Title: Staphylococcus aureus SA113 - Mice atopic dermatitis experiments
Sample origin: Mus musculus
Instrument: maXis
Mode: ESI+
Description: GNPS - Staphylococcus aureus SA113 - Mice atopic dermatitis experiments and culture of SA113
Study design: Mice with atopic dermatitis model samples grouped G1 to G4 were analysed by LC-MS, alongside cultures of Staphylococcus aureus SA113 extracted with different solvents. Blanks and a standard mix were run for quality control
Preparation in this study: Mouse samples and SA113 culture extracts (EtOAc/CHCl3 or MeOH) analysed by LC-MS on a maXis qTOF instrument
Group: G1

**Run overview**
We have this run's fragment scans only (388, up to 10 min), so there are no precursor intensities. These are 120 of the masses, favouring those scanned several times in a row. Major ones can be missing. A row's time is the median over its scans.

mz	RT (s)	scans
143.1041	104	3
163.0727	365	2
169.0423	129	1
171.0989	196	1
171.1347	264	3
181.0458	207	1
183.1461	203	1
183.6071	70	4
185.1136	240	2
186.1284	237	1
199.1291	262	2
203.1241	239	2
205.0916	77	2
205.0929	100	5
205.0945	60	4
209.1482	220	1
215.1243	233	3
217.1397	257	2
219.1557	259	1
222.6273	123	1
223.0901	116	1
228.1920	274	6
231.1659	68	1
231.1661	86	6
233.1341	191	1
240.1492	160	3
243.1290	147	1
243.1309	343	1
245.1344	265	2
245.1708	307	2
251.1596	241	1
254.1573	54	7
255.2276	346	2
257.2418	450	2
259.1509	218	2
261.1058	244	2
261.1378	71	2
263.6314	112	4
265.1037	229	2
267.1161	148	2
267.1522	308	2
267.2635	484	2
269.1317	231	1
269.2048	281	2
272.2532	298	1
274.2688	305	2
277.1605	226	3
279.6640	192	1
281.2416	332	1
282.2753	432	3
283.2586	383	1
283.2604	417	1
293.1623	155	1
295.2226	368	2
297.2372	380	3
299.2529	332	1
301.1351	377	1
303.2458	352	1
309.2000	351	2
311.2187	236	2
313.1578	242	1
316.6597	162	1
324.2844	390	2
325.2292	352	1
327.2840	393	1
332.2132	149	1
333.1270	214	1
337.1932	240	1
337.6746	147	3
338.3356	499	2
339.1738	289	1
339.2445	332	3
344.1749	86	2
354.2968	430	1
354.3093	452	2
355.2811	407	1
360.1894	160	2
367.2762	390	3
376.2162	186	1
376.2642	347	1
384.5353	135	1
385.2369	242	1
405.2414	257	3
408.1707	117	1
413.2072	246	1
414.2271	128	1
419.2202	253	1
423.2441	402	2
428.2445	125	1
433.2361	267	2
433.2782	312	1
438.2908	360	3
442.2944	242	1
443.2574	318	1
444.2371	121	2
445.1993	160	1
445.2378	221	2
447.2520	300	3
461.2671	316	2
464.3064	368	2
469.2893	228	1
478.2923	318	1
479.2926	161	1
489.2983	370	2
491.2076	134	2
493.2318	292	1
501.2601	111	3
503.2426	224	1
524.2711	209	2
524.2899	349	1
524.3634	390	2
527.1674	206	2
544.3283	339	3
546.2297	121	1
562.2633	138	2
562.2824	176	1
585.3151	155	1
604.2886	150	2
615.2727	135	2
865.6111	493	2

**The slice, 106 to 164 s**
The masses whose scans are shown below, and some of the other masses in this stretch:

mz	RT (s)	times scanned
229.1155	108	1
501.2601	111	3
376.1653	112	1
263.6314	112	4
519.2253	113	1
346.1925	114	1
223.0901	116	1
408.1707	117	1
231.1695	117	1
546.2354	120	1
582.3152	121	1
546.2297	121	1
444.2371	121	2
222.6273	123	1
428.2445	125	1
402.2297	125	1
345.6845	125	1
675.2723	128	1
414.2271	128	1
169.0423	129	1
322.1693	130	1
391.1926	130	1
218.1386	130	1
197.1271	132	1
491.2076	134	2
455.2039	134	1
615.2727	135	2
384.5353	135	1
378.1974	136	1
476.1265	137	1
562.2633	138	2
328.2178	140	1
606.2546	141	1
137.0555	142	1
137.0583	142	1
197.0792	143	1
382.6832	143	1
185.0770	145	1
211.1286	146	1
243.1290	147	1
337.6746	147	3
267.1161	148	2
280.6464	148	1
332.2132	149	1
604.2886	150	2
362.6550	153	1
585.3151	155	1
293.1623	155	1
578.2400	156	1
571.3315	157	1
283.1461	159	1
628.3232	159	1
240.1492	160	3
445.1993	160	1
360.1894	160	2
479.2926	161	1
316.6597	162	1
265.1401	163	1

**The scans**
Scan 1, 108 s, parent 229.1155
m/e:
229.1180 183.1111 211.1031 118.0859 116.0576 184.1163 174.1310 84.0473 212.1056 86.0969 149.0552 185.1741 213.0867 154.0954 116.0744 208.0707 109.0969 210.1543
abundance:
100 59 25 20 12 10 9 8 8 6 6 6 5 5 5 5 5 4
The ion is C10H17N2O4+. A better scan would help confirm this.

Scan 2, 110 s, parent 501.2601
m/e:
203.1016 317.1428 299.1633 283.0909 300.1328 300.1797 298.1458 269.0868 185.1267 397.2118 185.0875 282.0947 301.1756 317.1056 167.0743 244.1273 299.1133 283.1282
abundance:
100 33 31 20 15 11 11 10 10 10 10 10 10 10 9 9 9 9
Not annotated.

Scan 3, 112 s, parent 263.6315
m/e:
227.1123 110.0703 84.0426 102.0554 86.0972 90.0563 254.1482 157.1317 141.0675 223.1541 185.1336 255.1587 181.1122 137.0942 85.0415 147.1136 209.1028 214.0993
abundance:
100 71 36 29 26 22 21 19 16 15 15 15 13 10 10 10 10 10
Not annotated.

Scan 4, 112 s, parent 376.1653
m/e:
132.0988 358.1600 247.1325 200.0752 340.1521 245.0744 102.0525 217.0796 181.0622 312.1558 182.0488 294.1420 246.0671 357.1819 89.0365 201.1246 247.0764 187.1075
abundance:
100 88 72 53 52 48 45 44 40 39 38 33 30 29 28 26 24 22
Precursor loses H2O to 358.1600.

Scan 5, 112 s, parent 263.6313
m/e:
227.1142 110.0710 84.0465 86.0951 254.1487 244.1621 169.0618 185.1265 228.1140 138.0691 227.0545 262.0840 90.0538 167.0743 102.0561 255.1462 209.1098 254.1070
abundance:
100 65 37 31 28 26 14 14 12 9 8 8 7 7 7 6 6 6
Unknown.

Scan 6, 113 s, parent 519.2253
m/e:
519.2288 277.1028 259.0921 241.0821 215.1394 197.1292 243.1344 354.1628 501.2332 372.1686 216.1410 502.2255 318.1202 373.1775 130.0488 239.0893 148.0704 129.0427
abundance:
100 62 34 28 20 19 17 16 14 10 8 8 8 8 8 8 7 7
Ion C21H35N4O11+, likely [M+H]+ of C21H34N4O11; structure open. Estimated probability 0.86. Class: Polypeptides. A better scan would help confirm this.
Assigned peaks: m/z 148.0704 C4H10N3O3+; m/z 197.1292 C10H17N2O2+; m/z 215.1394 C10H19N2O3+; m/z 239.0893 C7H15N2O7+; m/z 241.0821 C10H13N2O5+; m/z 243.1344 C11H19N2O4+; m/z 259.0921 C10H15N2O6+; m/z 277.1028 C10H17N2O7+; m/z 318.1202 C13H20NO8+; m/z 373.1775 C20H25N2O5+; m/z 519.2288 C21H35N4O11+ precursor

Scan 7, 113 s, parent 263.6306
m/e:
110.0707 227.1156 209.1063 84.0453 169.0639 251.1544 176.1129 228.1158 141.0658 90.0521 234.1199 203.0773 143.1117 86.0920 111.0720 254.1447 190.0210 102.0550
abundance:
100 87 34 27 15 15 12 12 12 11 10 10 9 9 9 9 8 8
No annotation.

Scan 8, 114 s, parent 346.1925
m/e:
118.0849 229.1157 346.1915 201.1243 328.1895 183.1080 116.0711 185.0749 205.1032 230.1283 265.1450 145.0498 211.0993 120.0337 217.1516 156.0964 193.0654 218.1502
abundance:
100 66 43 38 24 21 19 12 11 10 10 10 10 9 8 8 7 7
Small ions: 118.0849 C5H12NO2+, 116.0711 C5H10NO2+.

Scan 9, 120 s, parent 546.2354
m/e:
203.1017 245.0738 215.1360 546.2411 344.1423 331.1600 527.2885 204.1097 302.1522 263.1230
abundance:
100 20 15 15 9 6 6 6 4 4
Ion C22H36N5O11+, likely [M+H]+ of C22H35N5O11; structure open. Estimated probability 0.85. Class: Polypeptides. A better scan would help confirm this.
Chance of each structure for C22H35N5O11 [M+H]+: 0.17 CC(C)C(NC(=O)C(N)CC(=O)O)C(=O)N1CCCC1C(=O)NC(CO)C(=O)NC(CCC(=O)O)C(=O)O (in silico); 0.83 not listed
Assigned peaks: m/z 204.1097 C6H14N5O3+; m/z 263.1230 C10H19N2O6+; m/z 344.1423 C9H22N5O9+; m/z 546.2411 C22H36N5O11+ precursor

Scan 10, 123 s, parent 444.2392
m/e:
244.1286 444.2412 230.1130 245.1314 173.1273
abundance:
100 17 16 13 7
Ion C19H34N5O7+, likely [M+H]+ of C19H33N5O7; structure open. Estimated probability 0.97.
Chance of each structure for C19H33N5O7 [M+H]+: 0.13 CCC(C)C(NC(=O)C(N)CO)C(=O)N1CCCC1C(=O)NC(CCC(N)=O)C(=O)O (in silico); 0.06 CC(C)CC(NC(=O)C(N)CO)C(=O)N1CCCC1C(=O)NC(CCC(N)=O)C(=O)O (in silico); 0.81 not listed
Assigned peaks: m/z 230.1130 C9H16N3O4+; m/z 244.1286 C10H18N3O4+; m/z 444.2412 C19H34N5O7+ precursor

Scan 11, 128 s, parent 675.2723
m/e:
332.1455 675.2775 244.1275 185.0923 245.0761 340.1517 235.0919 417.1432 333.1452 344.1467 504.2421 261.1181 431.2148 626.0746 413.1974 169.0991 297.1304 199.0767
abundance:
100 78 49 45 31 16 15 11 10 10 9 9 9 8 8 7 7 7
Ion C27H43N6O14+, likely [M+H]+ of C27H42N6O14; structure open. A better scan would help confirm this. Estimated probability 0.74.
Assigned peaks: m/z 169.0991 C8H13N2O2+; m/z 185.0923 C8H13N2O3+; m/z 199.0767 C13H11O2+; m/z 235.0919 C8H15N2O6+; m/z 245.0761 C9H13N2O6+; m/z 675.2775 C27H43N6O14+ precursor

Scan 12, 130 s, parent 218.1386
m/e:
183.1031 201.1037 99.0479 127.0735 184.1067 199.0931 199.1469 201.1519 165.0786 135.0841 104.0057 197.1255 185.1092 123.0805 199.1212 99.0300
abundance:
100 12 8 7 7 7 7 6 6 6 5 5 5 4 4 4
Ion C10H20NO4+, likely [M+NH4]+ of C10H16O4; structure open. A better scan would help confirm this. Estimated probability 0.88.
Chance of each structure for C10H16O4 [M+NH4]+: 0.05 6,9-dioxo-decanoic acid, CC(=O)CCC(=O)CCCCC(=O)O; 0.03 2-[1-(carboxymethyl)cyclohexyl]acetic acid, O=C(O)CC1(CC(=O)O)CCCCC1; 0.03 CC12CCC3(C)C(C)(OOC3(C)O1)O2; 0.89 not listed
Assigned peaks: m/z 123.0805 C8H11O+; m/z 183.1031 C10H15O3+ loss of H2O + NH3

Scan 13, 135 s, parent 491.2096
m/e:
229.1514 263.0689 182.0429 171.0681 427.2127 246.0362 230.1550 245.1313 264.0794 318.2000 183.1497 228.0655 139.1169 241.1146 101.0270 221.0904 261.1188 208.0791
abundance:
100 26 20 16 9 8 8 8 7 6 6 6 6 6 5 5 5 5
Best ion formula, uncertain: C20H35N4O8S+. A better scan would help confirm this. Estimated probability 0.62.
Assigned peaks: m/z 183.1497 C10H19N2O+; m/z 208.0791 C11H14NOS+

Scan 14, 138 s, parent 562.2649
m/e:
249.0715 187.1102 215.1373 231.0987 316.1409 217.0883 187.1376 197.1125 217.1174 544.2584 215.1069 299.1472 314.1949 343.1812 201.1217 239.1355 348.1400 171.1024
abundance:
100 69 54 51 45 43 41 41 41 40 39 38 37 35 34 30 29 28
Precursor loses H2O to 544.2584.

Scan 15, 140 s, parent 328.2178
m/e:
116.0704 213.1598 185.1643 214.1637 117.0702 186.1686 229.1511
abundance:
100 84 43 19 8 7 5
Ion C16H30N3O4+, likely [M+H]+ of C16H29N3O4; structure open. Estimated probability 0.96. Class: Carboxylic acids and derivatives.
Chance of each structure for C16H29N3O4 [M+H]+: 0.29 Val-Leu-Pro, CC(C)CC(NC(=O)C(N)C(C)C)C(=O)N1CCCC1C(=O)O; 0.14 Val-Ile-Pro, CCC(C)C(NC(=O)C(N)C(C)C)C(=O)N1CCCC1C(=O)O; 0.06 Ile-Val-Pro, CCC(C)C(N)C(=O)NC(C(=O)N1CCCC1C(=O)O)C(C)C; 0.05 Leu-Val-Pro, CC(C)CC(N)C(=O)NC(C(=O)N1CCCC1C(=O)O)C(C)C; 0.46 not listed
Assigned peaks: m/z 116.0704 C5H10NO2+; m/z 117.0702 C9H9+; m/z 185.1643 C10H21N2O+ loss of C6H9NO3; m/z 213.1598 C11H21N2O2+ loss of C5H9NO2

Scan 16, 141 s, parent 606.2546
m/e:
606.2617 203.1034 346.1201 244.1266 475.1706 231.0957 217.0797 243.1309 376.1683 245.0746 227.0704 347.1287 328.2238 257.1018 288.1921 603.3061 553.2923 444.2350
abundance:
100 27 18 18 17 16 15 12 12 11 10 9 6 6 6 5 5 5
Best ion formula, uncertain: C24H40N5O13+. The call may need more than this one scan. Estimated probability 0.55.
Assigned peaks: m/z 203.1034 C8H15N2O4+; m/z 227.0704 C14H11O3+; m/z 243.1309 C6H19N4O6+; m/z 244.1266 C5H18N5O6+; m/z 245.0746 C4H13N4O8+; m/z 288.1921 C13H26N3O4+; m/z 328.2238 C16H30N3O4+; m/z 346.1201 C8H20N5O10+; m/z 347.1287 C10H23N2O11+; m/z 376.1683 C10H26N5O10+; m/z 606.2617 C24H40N5O13+ precursor

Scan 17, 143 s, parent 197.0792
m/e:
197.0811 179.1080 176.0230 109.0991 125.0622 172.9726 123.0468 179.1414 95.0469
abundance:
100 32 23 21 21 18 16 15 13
Best ion formula, uncertain: C10H13O4+. A better scan would help confirm this.

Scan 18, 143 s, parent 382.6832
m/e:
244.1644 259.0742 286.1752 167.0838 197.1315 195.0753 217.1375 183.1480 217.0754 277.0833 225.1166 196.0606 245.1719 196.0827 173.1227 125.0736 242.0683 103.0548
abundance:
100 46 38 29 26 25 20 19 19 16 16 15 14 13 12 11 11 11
Small ions: 103.0548 C8H7+.

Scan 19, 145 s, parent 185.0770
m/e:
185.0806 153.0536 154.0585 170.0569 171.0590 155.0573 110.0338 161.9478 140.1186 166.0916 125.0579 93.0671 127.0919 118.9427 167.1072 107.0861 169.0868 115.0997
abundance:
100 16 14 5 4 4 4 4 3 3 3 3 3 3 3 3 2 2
Precursor loses CH4O to 153.0536, C2H4O2 to 125.0579. Small ions: 110.0338 C4H4N3O+.

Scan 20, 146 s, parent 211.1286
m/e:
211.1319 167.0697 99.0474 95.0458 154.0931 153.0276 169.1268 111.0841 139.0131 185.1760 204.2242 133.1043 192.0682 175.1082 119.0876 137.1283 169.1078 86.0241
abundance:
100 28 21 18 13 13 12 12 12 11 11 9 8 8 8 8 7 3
Precursor loses 2 H2O to 175.1082.

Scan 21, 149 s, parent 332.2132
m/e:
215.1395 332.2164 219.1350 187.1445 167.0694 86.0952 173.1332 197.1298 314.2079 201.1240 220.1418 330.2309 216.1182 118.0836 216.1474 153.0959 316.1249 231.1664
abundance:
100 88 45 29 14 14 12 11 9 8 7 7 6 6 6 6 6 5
Small ions: 173.1332 C13H17+, 86.0952 C5H12N+.

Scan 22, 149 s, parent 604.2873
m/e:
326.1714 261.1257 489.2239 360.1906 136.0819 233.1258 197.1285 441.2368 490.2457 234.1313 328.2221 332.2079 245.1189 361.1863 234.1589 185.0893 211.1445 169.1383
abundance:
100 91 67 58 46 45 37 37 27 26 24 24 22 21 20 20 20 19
[M+H]+ of C29H41N5O9; a weak lead is beta-casochemotide-1, CC(C)C(NC(=O)C1CCCN1C(=O)C(N)Cc1ccc(O)cc1)C(=O)NC(CCC(=O)O)C(=O)N1CCCC1C(=O)O or something close to it. Estimated probability 0.67. Class: Polypeptides. A better scan would help confirm this.
Assigned peaks: m/z 197.1285 C10H17N2O2+; m/z 211.1445 C11H19N2O2+; m/z 233.1258 C8H17N4O4+; m/z 245.1189 C15H17O3+; m/z 326.1714 C15H24N3O5+; m/z 489.2239 C25H33N2O8+ loss of C4H9N3O

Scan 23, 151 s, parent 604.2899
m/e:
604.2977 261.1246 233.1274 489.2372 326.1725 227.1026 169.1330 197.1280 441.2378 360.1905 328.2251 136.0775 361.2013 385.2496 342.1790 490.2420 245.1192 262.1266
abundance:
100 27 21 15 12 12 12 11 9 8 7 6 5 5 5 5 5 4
Likely beta-casochemotide-1, CC(C)C(NC(=O)C1CCCN1C(=O)C(N)Cc1ccc(O)cc1)C(=O)NC(CCC(=O)O)C(=O)N1CCCC1C(=O)O or a close isomer (C29H41N5O9, [M+H]+). Estimated probability 0.71. Class: Polypeptides.
Assigned peaks: m/z 136.0775 C8H10NO+; m/z 169.1330 C9H17N2O+; m/z 197.1280 C10H17N2O2+; m/z 227.1026 C10H15N2O4+; m/z 245.1192 C15H17O3+; m/z 261.1246 C14H17N2O3+; m/z 489.2372 C24H33N4O7+ loss of C5H9NO2; m/z 604.2977 C29H42N5O9+ precursor

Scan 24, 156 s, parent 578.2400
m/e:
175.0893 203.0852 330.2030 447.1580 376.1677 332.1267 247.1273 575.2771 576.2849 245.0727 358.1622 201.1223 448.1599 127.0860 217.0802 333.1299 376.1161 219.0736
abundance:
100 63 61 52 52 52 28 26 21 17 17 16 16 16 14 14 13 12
Best ion formula, uncertain: C23H40N5O10S+. The call may need more than this one scan. Estimated probability 0.55.
Assigned peaks: m/z 127.0860 C6H11N2O+; m/z 175.0893 C7H15N2OS+; m/z 219.0736 C6H11N4O5+

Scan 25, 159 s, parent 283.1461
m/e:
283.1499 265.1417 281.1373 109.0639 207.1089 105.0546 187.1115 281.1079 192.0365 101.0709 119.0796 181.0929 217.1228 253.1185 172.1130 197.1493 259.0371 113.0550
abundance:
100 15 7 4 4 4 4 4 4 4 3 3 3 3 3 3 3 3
Precursor loses C3H2O3 to 197.1493. Small ions: 172.1130 C12H14N+, 101.0709 C4H9N2O+.

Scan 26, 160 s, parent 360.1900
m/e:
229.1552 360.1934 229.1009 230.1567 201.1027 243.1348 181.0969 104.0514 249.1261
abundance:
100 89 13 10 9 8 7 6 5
[M+H]+ of C16H29N3O4S; a weak lead is Met-Pro-Ile, CCC(C)C(NC(=O)C1CCCN1C(=O)C(N)CCSC)C(=O)O or something close to it. Estimated probability 0.52.
Chance of each structure for C16H29N3O4S [M+H]+: 0.21 Met-Pro-Ile, CCC(C)C(NC(=O)C1CCCN1C(=O)C(N)CCSC)C(=O)O; 0.17 Met-Pro-Leu, CSCCC(N)C(=O)N1CCCC1C(=O)NC(CC(C)C)C(=O)O; 0.62 not listed
Assigned peaks: m/z 104.0514 C7H6N+; m/z 181.0969 C9H13N2O2+ loss of C7H17NO2S; m/z 229.1009 C10H17N2O2S+ loss of C6H13NO2; m/z 229.1552 C11H21N2O3+ loss of C5H9NOS; m/z 243.1348 C11H19N2O4+ loss of C5H11NS; m/z 360.1934 C16H30N3O4S+ precursor

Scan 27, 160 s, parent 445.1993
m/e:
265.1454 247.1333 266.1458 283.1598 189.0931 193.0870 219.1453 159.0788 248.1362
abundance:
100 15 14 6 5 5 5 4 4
Unassigned.

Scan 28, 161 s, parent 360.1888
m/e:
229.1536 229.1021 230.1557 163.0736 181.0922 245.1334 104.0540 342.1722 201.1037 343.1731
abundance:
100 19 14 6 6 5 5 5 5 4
[M+H]+ of C16H29N3O4S; a weak lead is Met-Pro-Ile, CCC(C)C(NC(=O)C1CCCN1C(=O)C(N)CCSC)C(=O)O or something close to it. A better scan would help confirm this. Estimated probability 0.51.
Chance of each structure for C16H29N3O4S [M+H]+: 0.20 Met-Pro-Ile, CCC(C)C(NC(=O)C1CCCN1C(=O)C(N)CCSC)C(=O)O; 0.15 Met-Pro-Leu, CSCCC(N)C(=O)N1CCCC1C(=O)NC(CC(C)C)C(=O)O; 0.65 not listed
Assigned peaks: m/z 104.0540 C4H10NS+; m/z 229.1021 C10H17N2O2S+ loss of C6H13NO2; m/z 229.1536 C11H21N2O3+ loss of C5H9NOS; m/z 245.1334 C11H21N2O2S+ loss of C5H9NO2

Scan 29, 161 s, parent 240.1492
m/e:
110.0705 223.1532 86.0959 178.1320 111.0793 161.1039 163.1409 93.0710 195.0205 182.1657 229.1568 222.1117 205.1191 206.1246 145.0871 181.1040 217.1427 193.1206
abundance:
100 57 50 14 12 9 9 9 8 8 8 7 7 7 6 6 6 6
Small ions: 93.0710 C7H9+, 86.0959 C5H12N+. Possible markers: 86.0959 (leucine or isoleucine immonium).

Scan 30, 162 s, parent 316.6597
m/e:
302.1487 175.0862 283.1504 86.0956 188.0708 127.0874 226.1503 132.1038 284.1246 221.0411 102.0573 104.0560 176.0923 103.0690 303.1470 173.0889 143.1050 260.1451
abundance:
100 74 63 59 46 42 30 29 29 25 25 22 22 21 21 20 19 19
Small ions: 86.0956 C5H12N+. Possible markers: 86.0956 (leucine or isoleucine immonium).

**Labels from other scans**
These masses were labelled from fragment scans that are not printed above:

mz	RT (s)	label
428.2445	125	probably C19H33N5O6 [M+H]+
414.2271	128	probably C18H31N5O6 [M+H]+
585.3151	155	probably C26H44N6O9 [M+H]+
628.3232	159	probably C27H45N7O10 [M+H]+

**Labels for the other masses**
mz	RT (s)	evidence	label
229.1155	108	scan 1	probably C10H17N2O4+
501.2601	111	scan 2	unknown
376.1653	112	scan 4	unknown
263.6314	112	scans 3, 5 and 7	unknown
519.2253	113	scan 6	probably C21H34N4O11 [M+H]+
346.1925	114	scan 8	unknown
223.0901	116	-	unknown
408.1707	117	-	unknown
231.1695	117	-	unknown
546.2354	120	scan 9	probably C22H35N5O11 [M+H]+
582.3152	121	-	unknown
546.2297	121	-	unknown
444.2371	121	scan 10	probably C19H33N5O7 [M+H]+
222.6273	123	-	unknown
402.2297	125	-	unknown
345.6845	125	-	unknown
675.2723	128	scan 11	probably C27H42N6O14 [M+H]+
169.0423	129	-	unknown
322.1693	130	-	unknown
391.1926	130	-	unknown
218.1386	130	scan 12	probably C10H16O4 [M+NH4]+
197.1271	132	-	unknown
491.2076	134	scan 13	tentatively C20H35N4O8S+
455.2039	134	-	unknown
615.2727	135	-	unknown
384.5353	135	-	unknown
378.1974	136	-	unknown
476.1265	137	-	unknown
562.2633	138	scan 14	unknown
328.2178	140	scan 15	probably C16H29N3O4 [M+H]+
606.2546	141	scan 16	tentatively C24H40N5O13+
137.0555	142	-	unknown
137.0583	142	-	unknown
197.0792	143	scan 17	tentatively C10H13O4+
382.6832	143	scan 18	unknown
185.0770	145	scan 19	unknown
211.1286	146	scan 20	unknown
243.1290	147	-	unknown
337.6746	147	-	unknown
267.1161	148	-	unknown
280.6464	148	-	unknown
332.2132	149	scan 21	unknown
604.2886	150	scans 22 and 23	likely beta-casochemotide-1 or an isomer, C29H41N5O9 [M+H]+
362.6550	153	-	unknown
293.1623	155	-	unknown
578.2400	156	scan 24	tentatively C23H40N5O10S+
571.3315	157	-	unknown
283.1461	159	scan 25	unknown
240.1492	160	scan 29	unknown
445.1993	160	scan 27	unknown
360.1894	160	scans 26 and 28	tentatively Met-Pro-Ile or an isomer, C16H29N3O4S [M+H]+
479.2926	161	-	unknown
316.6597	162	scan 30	unknown
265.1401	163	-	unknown